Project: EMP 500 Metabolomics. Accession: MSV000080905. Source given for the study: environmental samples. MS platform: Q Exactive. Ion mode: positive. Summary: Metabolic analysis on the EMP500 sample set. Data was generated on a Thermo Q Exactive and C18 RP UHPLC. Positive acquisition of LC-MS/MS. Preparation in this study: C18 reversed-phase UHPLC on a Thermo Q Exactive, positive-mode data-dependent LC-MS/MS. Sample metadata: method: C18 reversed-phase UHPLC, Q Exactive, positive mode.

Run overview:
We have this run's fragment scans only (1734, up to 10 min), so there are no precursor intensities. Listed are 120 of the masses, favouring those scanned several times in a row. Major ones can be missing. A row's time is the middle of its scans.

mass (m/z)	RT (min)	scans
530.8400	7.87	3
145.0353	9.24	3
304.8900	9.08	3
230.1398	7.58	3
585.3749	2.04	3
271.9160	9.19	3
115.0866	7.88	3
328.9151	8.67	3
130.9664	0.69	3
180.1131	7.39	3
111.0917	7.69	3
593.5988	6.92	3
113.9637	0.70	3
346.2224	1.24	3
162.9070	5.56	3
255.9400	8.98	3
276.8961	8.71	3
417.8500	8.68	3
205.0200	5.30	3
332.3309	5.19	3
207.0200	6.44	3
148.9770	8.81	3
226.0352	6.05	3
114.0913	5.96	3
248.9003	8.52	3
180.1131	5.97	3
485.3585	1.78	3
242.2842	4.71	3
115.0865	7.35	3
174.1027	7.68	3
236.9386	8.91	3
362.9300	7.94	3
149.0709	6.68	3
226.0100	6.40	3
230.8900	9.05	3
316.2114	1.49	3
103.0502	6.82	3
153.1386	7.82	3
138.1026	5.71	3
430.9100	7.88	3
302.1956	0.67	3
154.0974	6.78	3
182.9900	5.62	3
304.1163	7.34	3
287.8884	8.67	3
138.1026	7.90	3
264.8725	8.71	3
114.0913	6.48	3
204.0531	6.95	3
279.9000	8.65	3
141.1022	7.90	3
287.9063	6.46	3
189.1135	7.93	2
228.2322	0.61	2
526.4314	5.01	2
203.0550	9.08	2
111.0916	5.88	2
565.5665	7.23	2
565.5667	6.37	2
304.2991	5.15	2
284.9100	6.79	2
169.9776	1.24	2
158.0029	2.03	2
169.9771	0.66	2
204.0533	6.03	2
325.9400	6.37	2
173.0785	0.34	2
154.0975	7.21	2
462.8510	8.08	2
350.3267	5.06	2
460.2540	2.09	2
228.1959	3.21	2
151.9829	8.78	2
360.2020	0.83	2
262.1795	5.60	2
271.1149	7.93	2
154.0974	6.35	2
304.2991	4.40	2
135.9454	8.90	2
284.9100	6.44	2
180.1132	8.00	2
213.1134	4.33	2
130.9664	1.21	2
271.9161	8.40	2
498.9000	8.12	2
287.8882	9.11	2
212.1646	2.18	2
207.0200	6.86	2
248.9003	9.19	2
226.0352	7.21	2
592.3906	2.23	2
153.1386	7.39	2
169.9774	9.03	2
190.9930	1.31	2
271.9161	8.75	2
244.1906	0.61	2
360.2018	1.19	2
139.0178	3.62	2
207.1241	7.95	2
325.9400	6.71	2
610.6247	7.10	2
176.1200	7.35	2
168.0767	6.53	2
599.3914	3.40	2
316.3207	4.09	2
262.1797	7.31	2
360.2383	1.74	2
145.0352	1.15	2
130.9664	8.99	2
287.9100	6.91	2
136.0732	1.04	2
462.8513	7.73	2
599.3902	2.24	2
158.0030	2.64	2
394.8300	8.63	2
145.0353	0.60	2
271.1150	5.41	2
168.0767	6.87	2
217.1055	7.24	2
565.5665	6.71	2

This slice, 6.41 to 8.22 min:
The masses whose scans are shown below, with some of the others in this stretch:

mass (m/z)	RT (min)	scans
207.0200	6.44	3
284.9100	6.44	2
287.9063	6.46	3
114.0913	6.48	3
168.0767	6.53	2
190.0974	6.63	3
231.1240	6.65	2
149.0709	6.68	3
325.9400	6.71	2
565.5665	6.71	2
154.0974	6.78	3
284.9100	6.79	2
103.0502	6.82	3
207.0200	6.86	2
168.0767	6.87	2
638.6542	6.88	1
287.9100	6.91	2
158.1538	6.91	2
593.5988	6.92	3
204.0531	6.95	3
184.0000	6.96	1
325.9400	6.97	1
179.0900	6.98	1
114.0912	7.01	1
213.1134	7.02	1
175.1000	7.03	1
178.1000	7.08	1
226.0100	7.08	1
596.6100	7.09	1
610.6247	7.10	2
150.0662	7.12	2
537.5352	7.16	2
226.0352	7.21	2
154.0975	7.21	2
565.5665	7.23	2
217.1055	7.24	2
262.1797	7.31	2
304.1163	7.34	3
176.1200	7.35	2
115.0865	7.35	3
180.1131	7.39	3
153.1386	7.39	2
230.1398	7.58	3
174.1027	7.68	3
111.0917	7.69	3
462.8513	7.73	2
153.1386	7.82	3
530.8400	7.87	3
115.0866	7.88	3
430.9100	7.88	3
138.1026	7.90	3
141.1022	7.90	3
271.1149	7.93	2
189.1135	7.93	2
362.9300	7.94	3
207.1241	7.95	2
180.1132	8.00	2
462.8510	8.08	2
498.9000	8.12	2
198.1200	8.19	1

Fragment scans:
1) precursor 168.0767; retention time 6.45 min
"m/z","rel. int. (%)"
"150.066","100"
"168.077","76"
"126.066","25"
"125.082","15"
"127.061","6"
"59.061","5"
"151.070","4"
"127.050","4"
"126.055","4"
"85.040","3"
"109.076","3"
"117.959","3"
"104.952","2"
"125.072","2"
C7H10N3O2+; most likely C7H9N3O2 as [M+H]+. No structure assigned. Estimated probability 0.97.
Assigned peaks:
- m/z 59.061 C2H7N2+
- m/z 126.066 C5H8N3O+ (C2H2O lost)
- m/z 150.066 C7H8N3O+ (H2O lost)
- m/z 168.077 C7H10N3O2+ (precursor)
Chance of each structure for C7H9N3O2 [M+H]+:
- N-(6-methoxypyrimidin-4-yl)acetamide, COc1cc(NC(C)=O)ncn1, p=0.06
- CC(=O)c1c(N)nc(C)[nH]c1=O (in silico), p=0.04
- N-(2-methyl-6-oxo-1H-pyrimidin-4-yl)acetamide, CC(=O)Nc1cc(=O)[nH]c(C)n1 (in silico), p=0.03
- none of these, p=0.87

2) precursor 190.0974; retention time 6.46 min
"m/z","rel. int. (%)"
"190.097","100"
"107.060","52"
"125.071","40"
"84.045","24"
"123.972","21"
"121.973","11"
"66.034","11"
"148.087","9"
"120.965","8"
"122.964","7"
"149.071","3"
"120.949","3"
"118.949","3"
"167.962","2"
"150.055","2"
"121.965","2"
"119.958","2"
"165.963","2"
C10H12N3O+; most likely C10H11N3O as [M+H]+. No structure assigned. Estimated probability 0.92.
Assigned peaks:
- m/z 66.034 C4H4N+
- m/z 84.045 C4H6NO+
- m/z 107.060 C6H7N2+ (C4H5NO lost)
- m/z 125.071 C6H9N2O+ (C4H3N lost)
- m/z 148.087 C8H10N3+ (C2H2O lost)
- m/z 149.071 C8H9N2O+ (C2H3N lost)
- m/z 190.097 C10H12N3O+ (precursor)
Chance of each structure for C10H11N3O [M+H]+:
- Cc1cc(C)n2c(=O)cc(C)nc2n1 (in silico), p=0.20
- none of these, p=0.80

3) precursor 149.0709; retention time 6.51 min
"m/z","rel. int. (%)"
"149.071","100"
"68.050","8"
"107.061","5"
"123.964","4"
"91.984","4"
C8H9N2O+; most likely C8H8N2O as [M+H]+. No structure assigned. Estimated probability 0.91.
Assigned peaks:
- m/z 68.050 C4H6N+ (C4H3NO lost)
- m/z 107.061 C6H7N2+ (C2H2O lost)
- m/z 149.071 C8H9N2O+ (precursor)
Chance of each structure for C8H8N2O [M+H]+:
- 1-pyrrol-1-yl-2H-pyrrol-3-one, O=C1C=CN(n2cccc2)C1, p=0.23
- 2-(2,4-dimethyl-1,3-oxazol-5-yl)prop-2-enenitrile, C=C(C#N)c1oc(C)nc1C, p=0.04
- none of these, p=0.73

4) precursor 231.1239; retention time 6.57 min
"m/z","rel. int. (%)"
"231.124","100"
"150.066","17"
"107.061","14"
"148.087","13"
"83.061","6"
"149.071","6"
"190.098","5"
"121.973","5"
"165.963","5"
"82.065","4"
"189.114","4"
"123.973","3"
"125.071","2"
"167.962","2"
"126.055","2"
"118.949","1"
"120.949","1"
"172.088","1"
C12H15N4O+; most likely C12H14N4O as [M+H]+. No structure assigned. Estimated probability 0.95.
Assigned peaks:
- m/z 82.065 C5H8N+
- m/z 83.061 C4H7N2+
- m/z 107.061 C6H7N2+
- m/z 125.071 C6H9N2O+
- m/z 148.087 C8H10N3+ (C4H5NO lost)
- m/z 149.071 C8H9N2O+ (C4H6N2 lost)
- m/z 150.066 C7H8N3O+ (C5H7N lost)
- m/z 172.088 C10H10N3+ (C2H5NO lost)
- m/z 189.114 C10H13N4+ (C2H2O lost)
- m/z 190.098 C10H12N3O+ (C2H3N lost)
- m/z 231.124 C12H15N4O+ (precursor)
Chance of each structure for C12H14N4O [M+H]+:
- Cc1cc(-n2c(C)nc(C)cc2=O)nc(C)n1 (in silico), p=0.06
- Cc1cc(N2N=C(C3CC3)CC2=O)nc(C)n1, p=0.04
- none of these, p=0.90

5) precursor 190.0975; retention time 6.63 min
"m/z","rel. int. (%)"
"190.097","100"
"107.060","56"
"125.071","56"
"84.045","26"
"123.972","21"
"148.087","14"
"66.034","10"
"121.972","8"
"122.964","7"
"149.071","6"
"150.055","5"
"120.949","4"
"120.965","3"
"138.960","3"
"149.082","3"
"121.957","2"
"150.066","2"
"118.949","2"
C10H12N3O+; most likely C10H11N3O as [M+H]+. No structure assigned. Estimated probability 0.92.
Assigned peaks:
- m/z 66.034 C4H4N+
- m/z 84.045 C4H6NO+
- m/z 107.060 C6H7N2+ (C4H5NO lost)
- m/z 125.071 C6H9N2O+ (C4H3N lost)
- m/z 148.087 C8H10N3+ (C2H2O lost)
- m/z 149.071 C8H9N2O+ (C2H3N lost)
- m/z 190.097 C10H12N3O+ (precursor)
Chance of each structure for C10H11N3O [M+H]+:
- Cc1cc(C)n2c(=O)cc(C)nc2n1 (in silico), p=0.20
- none of these, p=0.80

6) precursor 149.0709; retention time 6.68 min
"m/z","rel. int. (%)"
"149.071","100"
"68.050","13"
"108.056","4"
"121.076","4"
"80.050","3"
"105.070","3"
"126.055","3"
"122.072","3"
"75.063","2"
The ion is C8H9N2O+. Estimated probability 0.99.
Assigned peaks:
- m/z 68.050 C4H6N+ (C4H3NO lost)
- m/z 80.050 C5H6N+ (C3H3NO lost)
- m/z 121.076 C7H9N2+ (CO lost)
- m/z 149.071 C8H9N2O+ (precursor)

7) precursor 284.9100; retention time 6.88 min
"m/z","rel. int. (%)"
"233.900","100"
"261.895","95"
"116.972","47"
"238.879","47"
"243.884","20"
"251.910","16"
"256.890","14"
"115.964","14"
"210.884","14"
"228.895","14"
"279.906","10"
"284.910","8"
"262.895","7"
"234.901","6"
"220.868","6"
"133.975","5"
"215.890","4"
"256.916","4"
Likely inorganic or metal-containing ion. Estimated probability 0.80.

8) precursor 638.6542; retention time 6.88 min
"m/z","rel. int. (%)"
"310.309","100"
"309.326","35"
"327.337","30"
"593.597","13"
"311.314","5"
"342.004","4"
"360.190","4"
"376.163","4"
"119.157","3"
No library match. Candidate ion formulas, none certain: C40H84N3O2+, score 0.21. Neutral losses: C2H7N to 593.597.

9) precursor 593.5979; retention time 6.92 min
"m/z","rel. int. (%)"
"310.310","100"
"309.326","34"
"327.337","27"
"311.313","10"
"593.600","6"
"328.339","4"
[M+H]+ of C38H76N2O2; probably CCCCCCCCCCCCCCCCCC(=O)NCCNC(=O)CCCCCCCCCCCCCCCCC or a near isomer. Estimated probability 0.75.
Assigned peaks:
- m/z 309.326 C20H41N2+
- m/z 310.310 C20H40NO+
- m/z 327.337 C20H43N2O+
- m/z 593.600 C38H77N2O2+ (precursor)

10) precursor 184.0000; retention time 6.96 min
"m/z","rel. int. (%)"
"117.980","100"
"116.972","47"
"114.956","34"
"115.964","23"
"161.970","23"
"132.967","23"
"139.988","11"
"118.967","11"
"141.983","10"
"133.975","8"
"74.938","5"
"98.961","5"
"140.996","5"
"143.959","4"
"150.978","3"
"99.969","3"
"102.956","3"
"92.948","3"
Likely inorganic or metal-containing ion. Estimated probability 0.80.

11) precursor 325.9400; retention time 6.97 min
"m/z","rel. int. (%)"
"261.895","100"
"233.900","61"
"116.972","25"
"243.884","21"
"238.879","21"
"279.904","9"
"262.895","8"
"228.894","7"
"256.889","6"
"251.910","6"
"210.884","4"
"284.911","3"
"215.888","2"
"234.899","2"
Likely inorganic or metal-containing ion. Estimated probability 0.80.

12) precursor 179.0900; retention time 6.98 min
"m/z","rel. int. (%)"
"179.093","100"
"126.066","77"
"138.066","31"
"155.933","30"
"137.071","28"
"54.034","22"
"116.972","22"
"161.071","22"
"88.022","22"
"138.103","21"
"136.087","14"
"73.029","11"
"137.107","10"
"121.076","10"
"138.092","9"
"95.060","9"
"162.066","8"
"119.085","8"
Tentative composition C8H11N4O+. Estimated probability 0.83.
Assigned peaks:
- m/z 54.034 C3H4N+
- m/z 95.060 C5H7N2+ (C3H4N2O lost)
- m/z 121.076 C7H9N2+ (CH2N2O lost)
- m/z 126.066 C5H8N3O+ (C3H3N lost)
- m/z 136.087 C7H10N3+ (HNCO lost)
- m/z 137.071 C7H9N2O+ (CH2N2 lost)
- m/z 138.066 C6H8N3O+ (C2H3N lost)
- m/z 162.066 C8H8N3O+ (NH3 lost)
- m/z 179.093 C8H11N4O+ (precursor)

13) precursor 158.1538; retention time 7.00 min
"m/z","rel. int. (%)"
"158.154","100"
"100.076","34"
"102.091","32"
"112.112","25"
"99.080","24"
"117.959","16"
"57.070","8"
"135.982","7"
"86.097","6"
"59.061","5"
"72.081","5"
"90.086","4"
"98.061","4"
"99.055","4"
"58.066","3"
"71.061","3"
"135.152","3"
C9H20NO+; most likely C9H19NO as [M+H]+. No structure assigned. Estimated probability 0.80.
Assigned peaks:
- m/z 57.070 C4H9+
- m/z 58.066 C3H8N+
- m/z 72.081 C4H10N+ (C5H10O lost)
- m/z 86.097 C5H12N+ (C4H8O lost)
- m/z 99.080 C6H11O+ (C3H9N lost)
- m/z 100.076 C5H10NO+ (C4H10 lost)
- m/z 102.091 C5H12NO+ (C4H8 lost)
- m/z 112.112 C7H14N+ (C2H6O lost)
- m/z 158.154 C9H20NO+ (precursor)

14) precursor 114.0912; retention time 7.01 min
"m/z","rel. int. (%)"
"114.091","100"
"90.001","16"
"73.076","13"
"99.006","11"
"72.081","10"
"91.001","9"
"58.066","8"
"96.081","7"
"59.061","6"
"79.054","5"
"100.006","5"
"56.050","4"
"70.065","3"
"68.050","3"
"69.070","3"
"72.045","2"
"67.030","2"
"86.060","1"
C6H12NO+; most likely C6H11NO as [M+H]+. No structure assigned.

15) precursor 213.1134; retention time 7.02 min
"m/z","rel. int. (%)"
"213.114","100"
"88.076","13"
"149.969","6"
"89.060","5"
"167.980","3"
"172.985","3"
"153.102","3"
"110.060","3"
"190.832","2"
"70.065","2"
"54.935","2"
The ion is C12H13N4+. Another ion of the same compound would help confirm this.

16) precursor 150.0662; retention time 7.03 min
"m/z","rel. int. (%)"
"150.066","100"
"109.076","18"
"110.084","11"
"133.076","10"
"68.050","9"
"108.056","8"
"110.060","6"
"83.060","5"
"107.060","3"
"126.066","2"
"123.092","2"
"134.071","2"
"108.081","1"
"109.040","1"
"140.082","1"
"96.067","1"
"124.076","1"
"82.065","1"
Tentative composition C7H8N3O+.

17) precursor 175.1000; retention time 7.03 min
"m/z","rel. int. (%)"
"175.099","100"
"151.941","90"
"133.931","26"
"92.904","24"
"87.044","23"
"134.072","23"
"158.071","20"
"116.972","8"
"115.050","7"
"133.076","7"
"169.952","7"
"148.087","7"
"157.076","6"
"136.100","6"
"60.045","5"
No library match. No formula scored well.

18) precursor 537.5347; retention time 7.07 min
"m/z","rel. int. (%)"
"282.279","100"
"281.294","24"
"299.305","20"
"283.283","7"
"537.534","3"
[M+H]+ of C34H68N2O2; a weak lead is N-[2-(hexadecanoylamino)ethyl]hexadecanamide, CCCCCCCCCCCCCCCC(=O)NCCNC(=O)CCCCCCCCCCCCCCC or something close to it. Estimated probability 0.68.
Assigned peaks:
- m/z 281.294 C18H37N2+
- m/z 282.279 C18H36NO+
- m/z 299.305 C18H39N2O+
- m/z 537.534 C34H69N2O2+ (precursor)

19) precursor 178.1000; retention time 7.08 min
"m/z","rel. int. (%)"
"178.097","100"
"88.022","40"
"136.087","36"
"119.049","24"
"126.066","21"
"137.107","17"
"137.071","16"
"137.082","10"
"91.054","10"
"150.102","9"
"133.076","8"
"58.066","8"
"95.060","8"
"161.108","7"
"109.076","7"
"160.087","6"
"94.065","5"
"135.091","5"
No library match. No formula scored well. Low-mass fragments fit 58.066 C3H8N+.

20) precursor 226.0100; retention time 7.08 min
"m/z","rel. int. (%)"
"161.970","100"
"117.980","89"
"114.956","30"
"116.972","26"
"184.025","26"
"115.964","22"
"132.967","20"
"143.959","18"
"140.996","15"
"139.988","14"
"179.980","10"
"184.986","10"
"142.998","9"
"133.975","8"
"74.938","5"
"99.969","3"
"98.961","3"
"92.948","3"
Likely inorganic or metal-containing ion. Estimated probability 0.80.

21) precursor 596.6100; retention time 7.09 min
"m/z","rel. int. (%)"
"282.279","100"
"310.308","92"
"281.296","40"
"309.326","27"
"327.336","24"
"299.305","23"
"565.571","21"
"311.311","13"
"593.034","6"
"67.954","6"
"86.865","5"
Tentative composition C37H78N3O2+. Estimated probability 0.53.
Assigned peaks:
- m/z 281.296 C18H37N2+
- m/z 282.279 C18H36NO+
- m/z 299.305 C18H39N2O+
- m/z 309.326 C20H41N2+
- m/z 327.336 C20H43N2O+
Chance of each structure for C37H74N2O2 [M+NH4]+:
- N-[2-(heptadecanoylamino)ethyl]octadecanamide, CCCCCCCCCCCCCCCCCC(=O)NCCNC(=O)CCCCCCCCCCCCCCCC, p=0.50
- none of these, p=0.50

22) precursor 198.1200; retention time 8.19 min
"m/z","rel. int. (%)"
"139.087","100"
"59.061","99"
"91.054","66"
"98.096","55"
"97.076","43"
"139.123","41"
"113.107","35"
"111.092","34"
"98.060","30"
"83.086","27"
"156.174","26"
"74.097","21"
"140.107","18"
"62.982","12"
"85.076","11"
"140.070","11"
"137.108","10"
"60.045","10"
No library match. No formula scored well. Low-mass fragments fit 139.123 C8H15N2+, 137.108 C8H13N2+, 113.107 C6H13N2+, 98.096 C6H12N+, 85.076 C4H9N2+, 74.097 C4H12N+, 60.045 C2H6NO+, 59.061 C2H7N2+.

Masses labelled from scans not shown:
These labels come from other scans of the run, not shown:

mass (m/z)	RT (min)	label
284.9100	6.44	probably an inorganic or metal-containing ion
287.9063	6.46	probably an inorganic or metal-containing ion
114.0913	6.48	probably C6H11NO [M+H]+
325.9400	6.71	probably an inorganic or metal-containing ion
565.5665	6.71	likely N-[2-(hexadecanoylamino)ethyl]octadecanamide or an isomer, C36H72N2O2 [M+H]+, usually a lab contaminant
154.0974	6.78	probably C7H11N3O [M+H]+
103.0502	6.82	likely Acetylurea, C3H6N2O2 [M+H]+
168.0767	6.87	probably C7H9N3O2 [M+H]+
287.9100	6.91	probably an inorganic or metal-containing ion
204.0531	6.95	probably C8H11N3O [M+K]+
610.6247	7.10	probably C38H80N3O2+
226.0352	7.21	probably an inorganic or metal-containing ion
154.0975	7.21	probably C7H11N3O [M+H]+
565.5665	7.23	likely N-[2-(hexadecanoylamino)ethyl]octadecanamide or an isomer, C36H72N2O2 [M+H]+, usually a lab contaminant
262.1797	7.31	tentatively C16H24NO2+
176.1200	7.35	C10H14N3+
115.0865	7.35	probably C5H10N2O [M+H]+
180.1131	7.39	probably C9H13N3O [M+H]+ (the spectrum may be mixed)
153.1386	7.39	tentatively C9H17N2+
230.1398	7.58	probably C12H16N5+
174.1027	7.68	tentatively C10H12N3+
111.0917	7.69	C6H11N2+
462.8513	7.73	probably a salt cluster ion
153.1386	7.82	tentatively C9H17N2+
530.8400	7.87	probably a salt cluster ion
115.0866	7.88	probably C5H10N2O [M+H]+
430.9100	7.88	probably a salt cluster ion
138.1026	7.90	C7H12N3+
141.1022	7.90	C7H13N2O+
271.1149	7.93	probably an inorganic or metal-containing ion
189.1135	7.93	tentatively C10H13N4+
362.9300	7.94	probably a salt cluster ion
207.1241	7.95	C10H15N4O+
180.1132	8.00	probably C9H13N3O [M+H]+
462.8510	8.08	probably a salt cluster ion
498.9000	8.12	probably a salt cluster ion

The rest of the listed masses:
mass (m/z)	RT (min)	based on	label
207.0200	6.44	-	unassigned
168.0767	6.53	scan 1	probably C7H9N3O2 [M+H]+
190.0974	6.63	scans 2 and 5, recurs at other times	probably C10H11N3O [M+H]+ (perhaps background, or a peak's tail)
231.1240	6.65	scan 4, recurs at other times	probably C12H14N4O [M+H]+ (perhaps background, or a peak's tail)
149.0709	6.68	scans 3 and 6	probably C8H8N2O [M+H]+
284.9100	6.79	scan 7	probably an inorganic or metal-containing ion
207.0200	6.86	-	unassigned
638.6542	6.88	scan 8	unassigned
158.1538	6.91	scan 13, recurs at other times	probably C9H19NO [M+H]+ (perhaps background, or a peak's tail)
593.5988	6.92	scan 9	likely CCCCCCCCCCCCCCCCCC(=O)NCCNC(=O)CCCCCCCCCCCCCCCCC or an isomer, C38H76N2O2 [M+H]+, usually a lab contaminant
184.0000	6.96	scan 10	probably an inorganic or metal-containing ion
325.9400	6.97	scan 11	probably an inorganic or metal-containing ion
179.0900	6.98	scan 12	tentatively C8H11N4O+
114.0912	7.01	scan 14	probably C6H11NO [M+H]+
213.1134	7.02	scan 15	probably C12H13N4+
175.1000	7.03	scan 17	unassigned
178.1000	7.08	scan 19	unassigned
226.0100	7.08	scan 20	probably an inorganic or metal-containing ion
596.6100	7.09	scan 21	tentatively C37H78N3O2+
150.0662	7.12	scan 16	tentatively C7H8N3O+
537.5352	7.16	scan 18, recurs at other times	tentatively N-[2-(hexadecanoylamino)ethyl]hexadecanamide or an isomer, C34H68N2O2 [M+H]+, usually a lab contaminant (perhaps background, or a peak's tail)
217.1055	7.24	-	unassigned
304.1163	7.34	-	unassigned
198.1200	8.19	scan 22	unassigned